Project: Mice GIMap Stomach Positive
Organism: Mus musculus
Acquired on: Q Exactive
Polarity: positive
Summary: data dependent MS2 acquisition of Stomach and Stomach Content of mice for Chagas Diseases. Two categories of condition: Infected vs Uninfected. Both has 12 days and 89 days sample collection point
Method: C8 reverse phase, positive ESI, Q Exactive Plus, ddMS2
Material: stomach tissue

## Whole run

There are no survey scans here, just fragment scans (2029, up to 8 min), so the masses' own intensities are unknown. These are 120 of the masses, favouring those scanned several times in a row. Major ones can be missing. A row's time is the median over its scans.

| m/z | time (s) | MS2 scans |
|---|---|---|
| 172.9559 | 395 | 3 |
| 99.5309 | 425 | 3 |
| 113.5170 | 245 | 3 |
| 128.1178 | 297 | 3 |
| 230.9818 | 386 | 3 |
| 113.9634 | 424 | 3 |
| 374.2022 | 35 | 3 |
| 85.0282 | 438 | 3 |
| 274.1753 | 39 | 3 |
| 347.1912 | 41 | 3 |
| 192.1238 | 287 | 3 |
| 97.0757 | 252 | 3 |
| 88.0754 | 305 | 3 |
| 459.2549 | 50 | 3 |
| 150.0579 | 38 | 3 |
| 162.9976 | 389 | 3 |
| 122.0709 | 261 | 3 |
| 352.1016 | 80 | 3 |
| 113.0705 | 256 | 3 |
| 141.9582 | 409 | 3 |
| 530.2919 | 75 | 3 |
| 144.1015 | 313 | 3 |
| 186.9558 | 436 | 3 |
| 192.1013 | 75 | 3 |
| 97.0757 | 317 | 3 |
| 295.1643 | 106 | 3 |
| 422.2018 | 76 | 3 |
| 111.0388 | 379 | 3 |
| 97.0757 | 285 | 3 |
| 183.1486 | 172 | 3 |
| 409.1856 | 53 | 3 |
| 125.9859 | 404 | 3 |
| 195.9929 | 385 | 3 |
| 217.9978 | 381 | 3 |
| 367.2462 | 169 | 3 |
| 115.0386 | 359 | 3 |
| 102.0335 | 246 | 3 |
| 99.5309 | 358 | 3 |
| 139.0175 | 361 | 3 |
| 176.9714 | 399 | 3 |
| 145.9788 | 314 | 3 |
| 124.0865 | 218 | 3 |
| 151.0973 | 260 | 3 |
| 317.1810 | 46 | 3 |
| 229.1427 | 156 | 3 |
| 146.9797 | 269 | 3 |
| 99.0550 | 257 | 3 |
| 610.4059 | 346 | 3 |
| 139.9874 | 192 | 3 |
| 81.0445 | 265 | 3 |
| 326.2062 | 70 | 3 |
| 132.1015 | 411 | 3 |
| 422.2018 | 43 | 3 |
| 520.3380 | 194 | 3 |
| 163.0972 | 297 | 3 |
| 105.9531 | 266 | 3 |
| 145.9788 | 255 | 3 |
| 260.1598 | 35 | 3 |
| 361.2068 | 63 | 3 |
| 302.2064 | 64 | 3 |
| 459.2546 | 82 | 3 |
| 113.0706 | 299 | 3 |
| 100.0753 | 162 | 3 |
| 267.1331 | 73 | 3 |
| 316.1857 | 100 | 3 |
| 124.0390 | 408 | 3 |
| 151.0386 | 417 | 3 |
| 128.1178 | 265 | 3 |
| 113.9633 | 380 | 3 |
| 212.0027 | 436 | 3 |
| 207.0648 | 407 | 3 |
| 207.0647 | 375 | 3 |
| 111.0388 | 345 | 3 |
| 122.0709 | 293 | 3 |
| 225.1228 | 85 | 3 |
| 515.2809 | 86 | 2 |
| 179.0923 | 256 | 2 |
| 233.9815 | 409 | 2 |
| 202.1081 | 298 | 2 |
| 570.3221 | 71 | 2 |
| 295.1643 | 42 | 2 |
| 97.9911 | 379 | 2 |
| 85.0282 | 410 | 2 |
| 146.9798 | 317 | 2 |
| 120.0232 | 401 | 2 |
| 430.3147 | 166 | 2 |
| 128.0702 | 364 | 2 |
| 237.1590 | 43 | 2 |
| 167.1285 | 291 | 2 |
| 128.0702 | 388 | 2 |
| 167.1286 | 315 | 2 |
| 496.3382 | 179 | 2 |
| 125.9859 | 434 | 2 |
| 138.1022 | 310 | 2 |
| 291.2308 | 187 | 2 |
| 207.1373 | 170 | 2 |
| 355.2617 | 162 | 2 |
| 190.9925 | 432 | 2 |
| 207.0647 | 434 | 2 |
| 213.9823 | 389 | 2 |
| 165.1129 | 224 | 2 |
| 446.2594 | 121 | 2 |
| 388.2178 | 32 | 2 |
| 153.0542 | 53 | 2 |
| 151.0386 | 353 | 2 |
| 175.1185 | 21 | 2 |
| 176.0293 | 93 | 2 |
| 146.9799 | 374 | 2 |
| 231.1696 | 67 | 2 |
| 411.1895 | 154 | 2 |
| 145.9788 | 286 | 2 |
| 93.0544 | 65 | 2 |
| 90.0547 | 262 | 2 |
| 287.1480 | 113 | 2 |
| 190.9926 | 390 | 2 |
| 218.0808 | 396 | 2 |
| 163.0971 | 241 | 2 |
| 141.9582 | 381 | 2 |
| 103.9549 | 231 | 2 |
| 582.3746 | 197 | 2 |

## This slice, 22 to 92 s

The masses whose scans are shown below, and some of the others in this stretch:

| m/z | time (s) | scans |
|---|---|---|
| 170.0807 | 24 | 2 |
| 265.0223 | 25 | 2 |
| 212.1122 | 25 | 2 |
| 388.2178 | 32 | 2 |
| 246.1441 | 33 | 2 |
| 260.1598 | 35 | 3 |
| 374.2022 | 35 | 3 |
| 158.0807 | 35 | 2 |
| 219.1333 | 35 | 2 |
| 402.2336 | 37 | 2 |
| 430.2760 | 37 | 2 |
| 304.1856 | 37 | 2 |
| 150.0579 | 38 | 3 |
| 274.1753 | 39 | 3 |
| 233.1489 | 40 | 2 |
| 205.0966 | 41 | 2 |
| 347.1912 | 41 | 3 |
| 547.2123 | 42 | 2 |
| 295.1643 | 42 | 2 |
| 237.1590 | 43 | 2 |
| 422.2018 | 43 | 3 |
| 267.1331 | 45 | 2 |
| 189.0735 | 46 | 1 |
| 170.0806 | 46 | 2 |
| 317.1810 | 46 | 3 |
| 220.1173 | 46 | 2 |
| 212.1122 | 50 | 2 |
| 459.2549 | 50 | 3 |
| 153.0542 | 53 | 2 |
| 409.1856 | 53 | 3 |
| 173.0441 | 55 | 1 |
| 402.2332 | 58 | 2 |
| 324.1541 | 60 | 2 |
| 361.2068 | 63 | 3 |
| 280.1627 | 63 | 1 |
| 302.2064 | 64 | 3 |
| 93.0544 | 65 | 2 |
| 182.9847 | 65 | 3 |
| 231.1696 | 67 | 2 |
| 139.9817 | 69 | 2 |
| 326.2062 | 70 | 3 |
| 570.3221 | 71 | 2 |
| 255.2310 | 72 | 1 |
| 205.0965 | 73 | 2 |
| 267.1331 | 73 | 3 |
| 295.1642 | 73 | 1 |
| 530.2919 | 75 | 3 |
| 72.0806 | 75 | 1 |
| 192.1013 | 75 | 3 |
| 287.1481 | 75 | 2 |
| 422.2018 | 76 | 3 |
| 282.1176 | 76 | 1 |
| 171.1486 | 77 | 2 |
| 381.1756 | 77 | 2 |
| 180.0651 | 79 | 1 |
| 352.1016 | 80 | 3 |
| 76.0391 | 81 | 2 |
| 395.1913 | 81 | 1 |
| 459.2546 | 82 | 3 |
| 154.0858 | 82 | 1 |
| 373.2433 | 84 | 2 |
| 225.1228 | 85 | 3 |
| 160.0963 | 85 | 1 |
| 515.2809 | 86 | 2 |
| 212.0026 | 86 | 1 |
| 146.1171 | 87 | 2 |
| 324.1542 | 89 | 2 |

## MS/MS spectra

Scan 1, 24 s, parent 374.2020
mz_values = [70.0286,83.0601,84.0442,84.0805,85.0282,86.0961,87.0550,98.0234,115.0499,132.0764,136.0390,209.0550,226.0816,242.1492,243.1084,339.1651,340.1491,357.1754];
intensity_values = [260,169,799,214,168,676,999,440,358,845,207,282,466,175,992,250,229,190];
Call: Tentatively Asn-Gln-Ile, CCC(C)C(NC(=O)C(CCC(N)=O)NC(=O)C(N)CC(N)=O)C(=O)O or a related isomer (C15H27N5O6, [M+H]+). Likely class: Polypeptides.
Ranked candidates for C15H27N5O6 [M+H]+:
- Asn-Gln-Ile, CCC(C)C(NC(=O)C(CCC(N)=O)NC(=O)C(N)CC(N)=O)C(=O)O 0.20
- Asn-Gln-Leu, CC(C)CC(NC(=O)C(CCC(N)=O)NC(=O)C(N)CC(N)=O)C(=O)O 0.11
- none of these 0.69
Annotated peaks:
- 70.0286 C3H4NO+
- 83.0601 C4H7N2+
- 84.0442 C4H6NO+
- 84.0805 C5H10N+
- 85.0282 C4H5O2+
- 86.0961 C5H12N+
- 87.0550 C3H7N2O+
- 98.0234 C4H4NO2+
- 115.0499 C4H7N2O2+
- 132.0764 C4H10N3O2+
- 136.0390 C7H6NO2+
- 226.0816 C9H12N3O4+
- 242.1492 C11H20N3O3+
- 243.1084 C9H15N4O4+
- 339.1651 C15H23N4O5+ (H2O + NH3 lost)
- 357.1754 C15H25N4O6+ (NH3 lost)

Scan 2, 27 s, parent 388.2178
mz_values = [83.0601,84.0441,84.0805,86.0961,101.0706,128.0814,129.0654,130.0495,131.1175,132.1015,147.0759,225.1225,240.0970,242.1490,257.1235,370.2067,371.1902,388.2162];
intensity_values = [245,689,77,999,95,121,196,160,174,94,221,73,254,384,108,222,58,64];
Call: Tentatively Leu-Gln-Gln, CC(C)CC(N)C(=O)NC(CCC(N)=O)C(=O)NC(CCC(N)=O)C(=O)O or a related isomer (C16H29N5O6, [M+H]+). Likely class: Polypeptides.
Ranked candidates for C16H29N5O6 [M+H]+:
- Leu-Gln-Gln, CC(C)CC(N)C(=O)NC(CCC(N)=O)C(=O)NC(CCC(N)=O)C(=O)O 0.18
- none of these 0.82
Annotated peaks:
- 83.0601 C4H7N2+
- 84.0441 C4H6NO+
- 84.0805 C5H10N+
- 86.0961 C5H12N+
- 101.0706 C4H9N2O+
- 128.0814 C5H10N3O+
- 129.0654 C5H9N2O2+
- 130.0495 C5H8NO3+
- 131.1175 C6H15N2O+
- 132.1015 C6H14NO2+
- 147.0759 C5H11N2O3+
- 225.1225 C11H17N2O3+
- 240.0970 C10H14N3O4+
- 242.1490 C11H20N3O3+
- 257.1235 C10H17N4O4+
- 370.2067 C16H28N5O5+ (H2O lost)
- 388.2162 C16H30N5O6+ (precursor)

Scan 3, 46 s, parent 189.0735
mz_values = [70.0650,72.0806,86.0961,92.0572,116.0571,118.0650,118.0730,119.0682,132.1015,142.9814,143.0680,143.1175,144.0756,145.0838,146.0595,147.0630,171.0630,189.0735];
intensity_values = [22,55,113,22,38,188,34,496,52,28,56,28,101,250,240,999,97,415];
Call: Reads as siloxane background ion.

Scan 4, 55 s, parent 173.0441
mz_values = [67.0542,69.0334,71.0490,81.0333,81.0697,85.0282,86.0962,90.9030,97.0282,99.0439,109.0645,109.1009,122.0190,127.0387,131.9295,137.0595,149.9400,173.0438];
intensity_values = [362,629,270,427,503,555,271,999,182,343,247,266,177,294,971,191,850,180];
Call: Mass differences fit CH2O2 to 127.0387, C2H2O3 to 99.0439. Fragments with one fitting formula: 127.0387 C6H7O3+, 99.0439 C5H7O2+, 97.0282 C5H5O2+, 85.0282 C4H5O2+, 81.0333 C5H5O+, 71.0490 C4H7O+, 69.0334 C4H5O+, 67.0542 C5H7+.

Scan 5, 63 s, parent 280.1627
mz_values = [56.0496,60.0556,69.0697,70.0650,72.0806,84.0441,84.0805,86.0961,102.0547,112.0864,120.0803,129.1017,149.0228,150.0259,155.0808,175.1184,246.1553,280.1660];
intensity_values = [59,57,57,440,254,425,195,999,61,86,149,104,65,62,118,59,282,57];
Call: Best ion formula, uncertain: C14H22N3O3+.
Annotated peaks:
- 56.0496 C3H6N+
- 69.0697 C5H9+
- 70.0650 C4H8N+
- 72.0806 C4H10N+
- 84.0441 C4H6NO+
- 84.0805 C5H10N+
- 86.0961 C5H12N+
- 102.0547 C4H8NO2+
- 112.0864 C5H10N3+
- 120.0803 C8H10N+
- 129.1017 C6H13N2O+
- 149.0228 C8H5O3+
- 155.0808 C7H11N2O2+
- 280.1660 C14H22N3O3+ (precursor)

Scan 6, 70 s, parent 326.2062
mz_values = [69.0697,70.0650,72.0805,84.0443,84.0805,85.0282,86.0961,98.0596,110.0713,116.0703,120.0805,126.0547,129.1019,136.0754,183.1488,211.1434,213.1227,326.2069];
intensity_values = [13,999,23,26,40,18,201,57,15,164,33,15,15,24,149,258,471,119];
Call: Tentatively Ile-Pro-Pro, CCC(C)C(N)C(=O)N1CCCC1C(=O)N1CCCC1C(=O)O or a related isomer (C16H27N3O4, [M+H]+). Likely class: Polypeptides.
Annotated peaks:
- 70.0650 C4H8N+
- 86.0961 C5H12N+
- 98.0596 C5H8NO+
- 116.0703 C5H10NO2+
- 183.1488 C10H19N2O+
- 211.1434 C11H19N2O2+
- 213.1227 C10H17N2O3+
- 326.2069 C16H28N3O4+ (precursor)

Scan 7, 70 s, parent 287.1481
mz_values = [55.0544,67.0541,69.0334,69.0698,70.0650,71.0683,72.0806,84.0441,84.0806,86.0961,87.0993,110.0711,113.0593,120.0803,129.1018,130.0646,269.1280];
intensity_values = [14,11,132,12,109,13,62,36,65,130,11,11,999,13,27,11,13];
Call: Fragments with one fitting formula: 113.0593 C6H9O2+, 86.0961 C5H12N+, 84.0806 C5H10N+, 72.0806 C4H10N+, 70.0650 C4H8N+, 69.0334 C4H5O+.

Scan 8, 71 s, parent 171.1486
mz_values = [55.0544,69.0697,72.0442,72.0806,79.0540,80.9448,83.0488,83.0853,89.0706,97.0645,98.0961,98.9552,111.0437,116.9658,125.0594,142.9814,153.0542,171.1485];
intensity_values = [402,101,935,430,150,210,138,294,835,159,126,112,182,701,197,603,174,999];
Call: Likely formula C9H18N2O ([M+H]+, ion C9H19N2O+).
Ranked candidates for C9H18N2O [M+H]+:
- 3-Cyclohexyl-1,1-dimethylurea, CN(C)C(=O)NC1CCCCC1 0.15
- none of these 0.85
Annotated peaks:
- 55.0544 C4H7+
- 69.0697 C5H9+
- 72.0442 C3H6NO+ (C6H13N lost)
- 72.0806 C4H10N+ (C5H9NO lost)
- 79.0540 C6H7+
- 83.0488 C5H7O+ (C4H12N2 lost)
- 83.0853 C6H11+ (C3H8N2O lost)
- 89.0706 C3H9N2O+ (C6H10 lost)
- 97.0645 C6H9O+ (C3H10N2 lost)
- 98.0961 C6H12N+ (C3H7NO lost)
- 171.1485 C9H19N2O+ (precursor)

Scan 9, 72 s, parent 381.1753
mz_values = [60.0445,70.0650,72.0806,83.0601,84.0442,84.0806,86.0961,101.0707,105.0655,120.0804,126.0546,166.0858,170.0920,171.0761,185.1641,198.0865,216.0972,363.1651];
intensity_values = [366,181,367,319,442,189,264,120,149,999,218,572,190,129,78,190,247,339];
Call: Likely Gln-Ser-Phe, NC(=O)CCC(N)C(=O)NC(CO)C(=O)NC(Cc1ccccc1)C(=O)O or a close isomer (C17H24N4O6, [M+H]+). Likely class: Polypeptides.
Annotated peaks:
- 60.0445 C2H6NO+
- 70.0650 C4H8N+
- 72.0806 C4H10N+
- 83.0601 C4H7N2+
- 84.0442 C4H6NO+
- 84.0806 C5H10N+
- 86.0961 C5H12N+
- 101.0707 C4H9N2O+
- 105.0655 C3H9N2O2+
- 120.0804 C8H10N+
- 126.0546 C6H8NO2+
- 166.0858 C9H12NO2+
- 170.0920 C7H12N3O2+
- 171.0761 C7H11N2O3+
- 185.1641 C10H21N2O+
- 198.0865 C8H12N3O3+
- 216.0972 C8H14N3O4+
- 363.1651 C17H23N4O5+ (H2O lost)

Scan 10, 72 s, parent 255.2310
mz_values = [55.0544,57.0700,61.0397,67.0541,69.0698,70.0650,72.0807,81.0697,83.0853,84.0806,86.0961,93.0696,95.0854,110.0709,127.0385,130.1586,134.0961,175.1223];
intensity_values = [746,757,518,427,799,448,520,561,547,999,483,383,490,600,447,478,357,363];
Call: Fragments with one fitting formula: 95.0854 C7H11+, 83.0853 C6H11+, 81.0697 C6H9+, 69.0698 C5H9+, 67.0541 C5H7+, 57.0700 C4H9+, 55.0544 C4H7+.

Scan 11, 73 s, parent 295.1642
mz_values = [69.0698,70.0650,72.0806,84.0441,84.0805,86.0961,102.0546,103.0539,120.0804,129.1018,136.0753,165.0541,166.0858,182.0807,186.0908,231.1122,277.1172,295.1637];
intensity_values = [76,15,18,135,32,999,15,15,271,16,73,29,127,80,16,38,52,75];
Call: Tentatively H-Leu-Tyr-OH, CC(C)CC(N)C(=O)NC(Cc1ccc(O)cc1)C(=O)O or a related isomer (C15H22N2O4, [M+H]+).
Annotated peaks:
- 69.0698 C5H9+
- 84.0441 C4H6NO+
- 86.0961 C5H12N+
- 120.0804 C8H10N+
- 136.0753 C8H10NO+
- 166.0858 C9H12NO2+
- 182.0807 C9H12NO3+
- 295.1637 C15H23N2O4+ (precursor)

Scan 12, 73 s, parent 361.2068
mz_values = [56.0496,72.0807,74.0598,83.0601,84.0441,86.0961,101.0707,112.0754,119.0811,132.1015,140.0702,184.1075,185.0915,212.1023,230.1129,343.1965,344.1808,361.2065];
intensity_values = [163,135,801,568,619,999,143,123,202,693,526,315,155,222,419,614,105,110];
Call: Tentatively Gln-Thr-Leu, CC(C)CC(NC(=O)C(NC(=O)C(N)CCC(N)=O)C(C)O)C(=O)O or a related isomer (C15H28N4O6, [M+H]+).
Ranked candidates for C15H28N4O6 [M+H]+:
- Gln-Thr-Leu, CC(C)CC(NC(=O)C(NC(=O)C(N)CCC(N)=O)C(C)O)C(=O)O 0.30
- Gln-Thr-Ile, CCC(C)C(NC(=O)C(NC(=O)C(N)CCC(N)=O)C(C)O)C(=O)O 0.11
- none of these 0.59
Annotated peaks:
- 56.0496 C3H6N+
- 72.0807 C4H10N+
- 74.0598 C3H8NO+
- 83.0601 C4H7N2+
- 84.0441 C4H6NO+
- 86.0961 C5H12N+
- 101.0707 C4H9N2O+
- 112.0754 C6H10NO+
- 119.0811 C4H11N2O2+
- 132.1015 C6H14NO2+
- 140.0702 C7H10NO2+
- 184.1075 C8H14N3O2+
- 185.0915 C8H13N2O3+
- 212.1023 C9H14N3O3+
- 230.1129 C9H16N3O4+
- 343.1965 C15H27N4O5+ (H2O lost)
- 344.1808 C15H26N3O6+ (NH3 lost)
- 361.2065 C15H29N4O6+ (precursor)

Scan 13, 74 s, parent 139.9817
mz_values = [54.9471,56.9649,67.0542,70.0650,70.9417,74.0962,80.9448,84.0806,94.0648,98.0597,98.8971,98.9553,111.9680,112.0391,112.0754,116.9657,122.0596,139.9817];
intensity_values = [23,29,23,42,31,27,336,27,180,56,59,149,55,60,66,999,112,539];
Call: Reads as inorganic or metal-containing ion.

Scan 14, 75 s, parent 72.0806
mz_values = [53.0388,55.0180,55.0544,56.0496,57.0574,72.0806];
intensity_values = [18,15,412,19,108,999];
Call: Ion formula C4H10N+; adduct and structure open. Possibly formed in the source.
Annotated peaks:
- 55.0544 C4H7+ (NH3 lost)
- 56.0496 C3H6N+ (CH4 lost)
- 72.0806 C4H10N+ (precursor)

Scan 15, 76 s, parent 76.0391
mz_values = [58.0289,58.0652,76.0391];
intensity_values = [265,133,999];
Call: Likely formula C2H5NO2 ([M+H]+, ion C2H6NO2+). Likely class: Carboxylic acids and derivatives.
Ranked candidates for C2H5NO2 [M+H]+:
- Glycine, NCC(=O)O 0.45
- none of these 0.55
Annotated peaks:
- 58.0289 C2H4NO+ (H2O lost)
- 76.0391 C2H6NO2+ (precursor)

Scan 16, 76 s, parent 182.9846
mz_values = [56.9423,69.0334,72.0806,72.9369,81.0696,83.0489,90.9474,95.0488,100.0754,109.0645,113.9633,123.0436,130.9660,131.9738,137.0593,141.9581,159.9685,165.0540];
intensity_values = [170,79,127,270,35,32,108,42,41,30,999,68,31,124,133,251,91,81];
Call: Reads as inorganic or metal-containing ion.

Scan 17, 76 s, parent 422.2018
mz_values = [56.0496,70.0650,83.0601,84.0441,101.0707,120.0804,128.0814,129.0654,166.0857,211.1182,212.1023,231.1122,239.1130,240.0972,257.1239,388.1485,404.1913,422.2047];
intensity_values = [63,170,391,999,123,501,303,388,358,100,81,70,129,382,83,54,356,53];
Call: Likely Gln-Gln-Phe, NC(=O)CCC(N)C(=O)NC(CCC(N)=O)C(=O)NC(Cc1ccccc1)C(=O)O or a close isomer (C19H27N5O6, [M+H]+).
Annotated peaks:
- 56.0496 C3H6N+
- 70.0650 C4H8N+
- 83.0601 C4H7N2+
- 84.0441 C4H6NO+
- 101.0707 C4H9N2O+
- 120.0804 C8H10N+
- 128.0814 C5H10N3O+
- 129.0654 C5H9N2O2+
- 166.0857 C9H12NO2+
- 211.1182 C9H15N4O2+
- 212.1023 C9H14N3O3+
- 231.1122 C13H15N2O2+
- 239.1130 C10H15N4O3+
- 240.0972 C10H14N3O4+
- 257.1239 C10H17N4O4+
- 404.1913 C19H26N5O5+ (H2O lost)
- 422.2047 C19H28N5O6+ (precursor)

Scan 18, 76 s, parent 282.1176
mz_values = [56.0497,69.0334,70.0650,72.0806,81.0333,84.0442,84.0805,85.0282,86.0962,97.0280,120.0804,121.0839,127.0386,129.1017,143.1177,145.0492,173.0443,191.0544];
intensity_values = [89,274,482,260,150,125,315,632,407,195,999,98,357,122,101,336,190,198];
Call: Best ion formula, uncertain: C10H20NO8+.
Annotated peaks:
- 69.0334 C4H5O+
- 81.0333 C5H5O+
- 85.0282 C4H5O2+
- 97.0280 C5H5O2+
- 127.0386 C6H7O3+
- 145.0492 C6H9O4+
- 173.0443 C7H9O5+
- 191.0544 C7H11O6+ (C3H9NO2 lost)

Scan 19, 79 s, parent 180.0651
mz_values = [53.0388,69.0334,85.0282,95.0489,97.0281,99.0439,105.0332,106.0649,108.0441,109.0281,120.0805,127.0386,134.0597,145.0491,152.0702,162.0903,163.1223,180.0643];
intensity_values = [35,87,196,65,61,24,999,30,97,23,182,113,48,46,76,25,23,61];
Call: Likely Hippuric acid, O=C(O)CNC(=O)c1ccccc1 (C9H9NO3, [M+H]+). Likely class: Benzene and substituted derivatives.
Ranked candidates for C9H9NO3 [M+H]+:
- Hippuric acid, O=C(O)CNC(=O)c1ccccc1 0.81
- none of these 0.19
Annotated peaks:
- 69.0334 C4H5O+
- 85.0282 C4H5O2+ (C5H5NO lost)
- 95.0489 C6H7O+ (C3H3NO2 lost)
- 97.0281 C5H5O2+ (C4H5NO lost)
- 105.0332 C7H5O+ benzoyl
- 108.0441 C6H6NO+ (C3H4O2 lost)
- 127.0386 C6H7O3+ (C3H3N lost)
- 134.0597 C8H8NO+ (CH2O2 lost)
- 152.0702 C8H10NO2+ (CO lost)
- 180.0643 C9H10NO3+ (precursor)

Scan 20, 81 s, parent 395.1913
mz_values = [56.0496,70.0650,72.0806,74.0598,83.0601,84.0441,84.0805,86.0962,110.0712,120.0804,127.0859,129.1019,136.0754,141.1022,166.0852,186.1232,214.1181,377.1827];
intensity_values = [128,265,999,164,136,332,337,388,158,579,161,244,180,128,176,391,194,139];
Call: Likely formula C18H26N4O6 ([M+H]+, ion C18H27N4O6+). A better scan would help confirm this.
Ranked candidates for C18H26N4O6 [M+H]+:
- Val-Asn-Tyr, CC(C)C(N)C(=O)NC(CC(N)=O)C(=O)NC(Cc1ccc(O)cc1)C(=O)O 0.19
- none of these 0.81
Annotated peaks:
- 56.0496 C3H6N+
- 70.0650 C4H8N+
- 72.0806 C4H10N+
- 74.0598 C3H8NO+
- 83.0601 C4H7N2+
- 84.0441 C4H6NO+
- 84.0805 C5H10N+
- 86.0962 C5H12N+
- 110.0712 C5H8N3+
- 120.0804 C8H10N+
- 127.0859 C6H11N2O+
- 129.1019 C6H13N2O+
- 136.0754 C8H10NO+
- 141.1022 C7H13N2O+
- 166.0852 C9H12NO2+
- 186.1232 C8H16N3O2+
- 214.1181 C9H16N3O3+

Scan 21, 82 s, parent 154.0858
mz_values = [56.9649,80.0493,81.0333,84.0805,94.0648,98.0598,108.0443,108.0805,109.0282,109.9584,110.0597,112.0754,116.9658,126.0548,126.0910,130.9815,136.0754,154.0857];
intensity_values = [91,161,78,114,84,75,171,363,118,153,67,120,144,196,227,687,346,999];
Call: Ion formula C8H12NO2+; adduct and structure open.
Annotated peaks:
- 80.0493 C5H6N+ (C3H6O2 lost)
- 81.0333 C5H5O+ (C3H7NO lost)
- 84.0805 C5H10N+ (C3H2O2 lost)
- 94.0648 C6H8N+ (C2H4O2 lost)
- 98.0598 C5H8NO+ (C3H4O lost)
- 108.0443 C6H6NO+ (C2H6O lost)
- 108.0805 C7H10N+ (CH2O2 lost)
- 109.0282 C6H5O2+ (C2H7N lost)
- 110.0597 C6H8NO+ (C2H4O lost)
- 112.0754 C6H10NO+ (C2H2O lost)
- 126.0548 C6H8NO2+ (C2H4 lost)
- 126.0910 C7H12NO+ (CO lost)
- 136.0754 C8H10NO+ (H2O lost)
- 154.0857 C8H12NO2+ (precursor)

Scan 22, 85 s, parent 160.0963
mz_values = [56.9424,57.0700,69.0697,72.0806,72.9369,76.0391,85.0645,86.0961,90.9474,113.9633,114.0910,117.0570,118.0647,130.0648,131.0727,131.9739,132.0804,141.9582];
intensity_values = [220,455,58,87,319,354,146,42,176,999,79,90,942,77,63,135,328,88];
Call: Best ion formula, uncertain: C7H14NO3+. Much of the strong signal is not assigned to this ion.

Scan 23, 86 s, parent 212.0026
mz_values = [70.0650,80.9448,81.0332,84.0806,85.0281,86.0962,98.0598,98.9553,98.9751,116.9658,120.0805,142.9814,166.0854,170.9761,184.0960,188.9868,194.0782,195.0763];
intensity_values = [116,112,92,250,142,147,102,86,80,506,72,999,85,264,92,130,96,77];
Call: Fragments with one fitting formula: 85.0281 C4H5O2+, 81.0332 C5H5O+.

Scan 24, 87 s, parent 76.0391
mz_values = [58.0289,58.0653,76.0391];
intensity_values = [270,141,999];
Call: Likely formula C2H5NO2 ([M+H]+, ion C2H6NO2+). Likely class: Carboxylic acids and derivatives.
Ranked candidates for C2H5NO2 [M+H]+:
- Glycine, NCC(=O)O 0.50
- 2-hydroxyacetamide, NC(=O)CO 0.03
- none of these 0.47
Annotated peaks:
- 58.0289 C2H4NO+ (H2O lost)
- 76.0391 C2H6NO2+ (precursor)

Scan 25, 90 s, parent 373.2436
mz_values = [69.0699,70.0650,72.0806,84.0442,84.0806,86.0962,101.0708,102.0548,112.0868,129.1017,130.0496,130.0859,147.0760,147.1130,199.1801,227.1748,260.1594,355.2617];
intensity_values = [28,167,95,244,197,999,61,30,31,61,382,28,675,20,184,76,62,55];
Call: Tentatively Ile-Ile-Gln, CCC(C)C(N)C(=O)NC(C(=O)NC(CCC(N)=O)C(=O)O)C(C)CC or a related isomer (C17H32N4O5, [M+H]+).
Ranked candidates for C17H32N4O5 [M+H]+:
- Ile-Ile-Gln, CCC(C)C(N)C(=O)NC(C(=O)NC(CCC(N)=O)C(=O)O)C(C)CC 0.17
- Ile-Leu-Gln, CCC(C)C(N)C(=O)NC(CC(C)C)C(=O)NC(CCC(N)=O)C(=O)O 0.05
- Leu-Ile-Gln, CCC(C)C(NC(=O)C(N)CC(C)C)C(=O)NC(CCC(N)=O)C(=O)O 0.04
- Leu-Leu-Gln, CC(C)CC(N)C(=O)NC(CC(C)C)C(=O)NC(CCC(N)=O)C(=O)O 0.04
- none of these 0.70
Annotated peaks:
- 70.0650 C4H8N+
- 72.0806 C4H10N+
- 84.0442 C4H6NO+
- 84.0806 C5H10N+
- 86.0962 C5H12N+
- 101.0708 C4H9N2O+
- 129.1017 C6H13N2O+
- 130.0496 C5H8NO3+
- 147.0760 C5H11N2O3+
- 199.1801 C11H23N2O+
- 227.1748 C12H23N2O2+
- 260.1594 C11H22N3O4+

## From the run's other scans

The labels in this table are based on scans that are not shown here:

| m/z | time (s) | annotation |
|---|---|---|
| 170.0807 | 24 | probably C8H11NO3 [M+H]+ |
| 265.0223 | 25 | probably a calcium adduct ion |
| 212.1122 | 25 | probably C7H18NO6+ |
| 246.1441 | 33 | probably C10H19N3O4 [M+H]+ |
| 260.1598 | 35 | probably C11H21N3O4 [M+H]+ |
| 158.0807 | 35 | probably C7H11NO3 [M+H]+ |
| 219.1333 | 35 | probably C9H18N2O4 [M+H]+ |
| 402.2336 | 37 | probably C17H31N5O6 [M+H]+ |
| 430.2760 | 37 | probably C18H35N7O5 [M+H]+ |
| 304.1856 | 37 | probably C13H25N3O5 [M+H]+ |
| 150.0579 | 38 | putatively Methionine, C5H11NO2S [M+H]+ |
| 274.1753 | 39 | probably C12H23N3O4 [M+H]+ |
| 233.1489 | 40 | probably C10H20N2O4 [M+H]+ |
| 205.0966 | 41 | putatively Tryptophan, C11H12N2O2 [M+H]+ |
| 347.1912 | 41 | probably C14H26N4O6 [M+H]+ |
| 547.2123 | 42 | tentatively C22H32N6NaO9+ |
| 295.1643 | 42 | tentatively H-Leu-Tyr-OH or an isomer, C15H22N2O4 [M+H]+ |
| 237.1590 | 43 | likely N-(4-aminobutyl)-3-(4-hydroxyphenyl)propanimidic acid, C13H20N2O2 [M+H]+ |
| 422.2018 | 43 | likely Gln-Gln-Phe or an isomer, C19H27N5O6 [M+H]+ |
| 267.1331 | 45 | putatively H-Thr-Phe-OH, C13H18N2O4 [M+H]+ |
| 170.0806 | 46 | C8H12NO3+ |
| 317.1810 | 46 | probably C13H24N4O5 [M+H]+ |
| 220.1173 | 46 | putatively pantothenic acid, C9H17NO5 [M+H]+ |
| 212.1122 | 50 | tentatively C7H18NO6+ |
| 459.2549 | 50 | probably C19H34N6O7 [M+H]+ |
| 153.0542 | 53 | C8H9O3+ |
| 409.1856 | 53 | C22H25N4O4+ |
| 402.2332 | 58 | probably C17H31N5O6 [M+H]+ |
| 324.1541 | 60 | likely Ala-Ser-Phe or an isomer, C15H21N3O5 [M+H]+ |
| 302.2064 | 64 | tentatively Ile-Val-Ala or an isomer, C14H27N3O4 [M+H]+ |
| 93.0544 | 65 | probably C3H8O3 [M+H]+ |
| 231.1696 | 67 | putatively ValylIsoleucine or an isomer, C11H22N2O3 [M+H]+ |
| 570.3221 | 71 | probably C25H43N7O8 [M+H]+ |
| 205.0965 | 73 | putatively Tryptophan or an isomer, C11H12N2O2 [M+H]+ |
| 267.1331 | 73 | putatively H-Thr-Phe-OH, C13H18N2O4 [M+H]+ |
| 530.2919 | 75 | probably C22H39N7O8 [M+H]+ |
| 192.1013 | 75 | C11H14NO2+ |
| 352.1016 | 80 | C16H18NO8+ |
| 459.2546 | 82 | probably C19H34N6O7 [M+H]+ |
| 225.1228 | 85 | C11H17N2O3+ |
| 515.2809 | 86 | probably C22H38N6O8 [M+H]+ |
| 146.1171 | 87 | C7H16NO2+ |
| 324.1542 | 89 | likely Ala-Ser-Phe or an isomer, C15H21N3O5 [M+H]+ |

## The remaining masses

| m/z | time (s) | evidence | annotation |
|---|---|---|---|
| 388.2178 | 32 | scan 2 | tentatively Leu-Gln-Gln or an isomer, C16H29N5O6 [M+H]+ |
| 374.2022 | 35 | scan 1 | tentatively Asn-Gln-Ile or an isomer, C15H27N5O6 [M+H]+ |
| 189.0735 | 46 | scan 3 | probably a siloxane background ion |
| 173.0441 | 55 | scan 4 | unknown |
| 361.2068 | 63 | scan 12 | tentatively Gln-Thr-Leu or an isomer, C15H28N4O6 [M+H]+ |
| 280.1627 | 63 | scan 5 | tentatively C14H22N3O3+ |
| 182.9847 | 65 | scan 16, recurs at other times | probably an inorganic or metal-containing ion (perhaps background, or a peak's tail) |
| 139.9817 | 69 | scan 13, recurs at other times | probably an inorganic or metal-containing ion (perhaps background, or a peak's tail) |
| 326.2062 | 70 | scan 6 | tentatively Ile-Pro-Pro or an isomer, C16H27N3O4 [M+H]+ |
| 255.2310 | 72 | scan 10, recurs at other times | unknown (perhaps background, or a peak's tail) |
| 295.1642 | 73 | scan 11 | tentatively H-Leu-Tyr-OH or an isomer, C15H22N2O4 [M+H]+ |
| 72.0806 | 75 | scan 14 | C4H10N+ |
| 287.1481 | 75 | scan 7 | unknown |
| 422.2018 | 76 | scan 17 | likely Gln-Gln-Phe or an isomer, C19H27N5O6 [M+H]+ |
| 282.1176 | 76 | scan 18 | tentatively C10H20NO8+ |
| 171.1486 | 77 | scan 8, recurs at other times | probably C9H18N2O [M+H]+ (perhaps background, or a peak's tail) |
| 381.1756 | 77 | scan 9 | likely Gln-Ser-Phe or an isomer, C17H24N4O6 [M+H]+ |
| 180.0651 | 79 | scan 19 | likely Hippuric acid, C9H9NO3 [M+H]+ |
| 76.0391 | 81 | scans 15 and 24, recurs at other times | probably C2H5NO2 [M+H]+ (perhaps background, or a peak's tail) |
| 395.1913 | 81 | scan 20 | probably C18H26N4O6 [M+H]+ |
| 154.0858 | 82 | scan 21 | C8H12NO2+ |
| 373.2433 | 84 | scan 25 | tentatively Ile-Ile-Gln or an isomer, C17H32N4O5 [M+H]+ |
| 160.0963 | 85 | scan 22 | tentatively C7H14NO3+ (the spectrum may be mixed) |
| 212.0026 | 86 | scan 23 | unknown |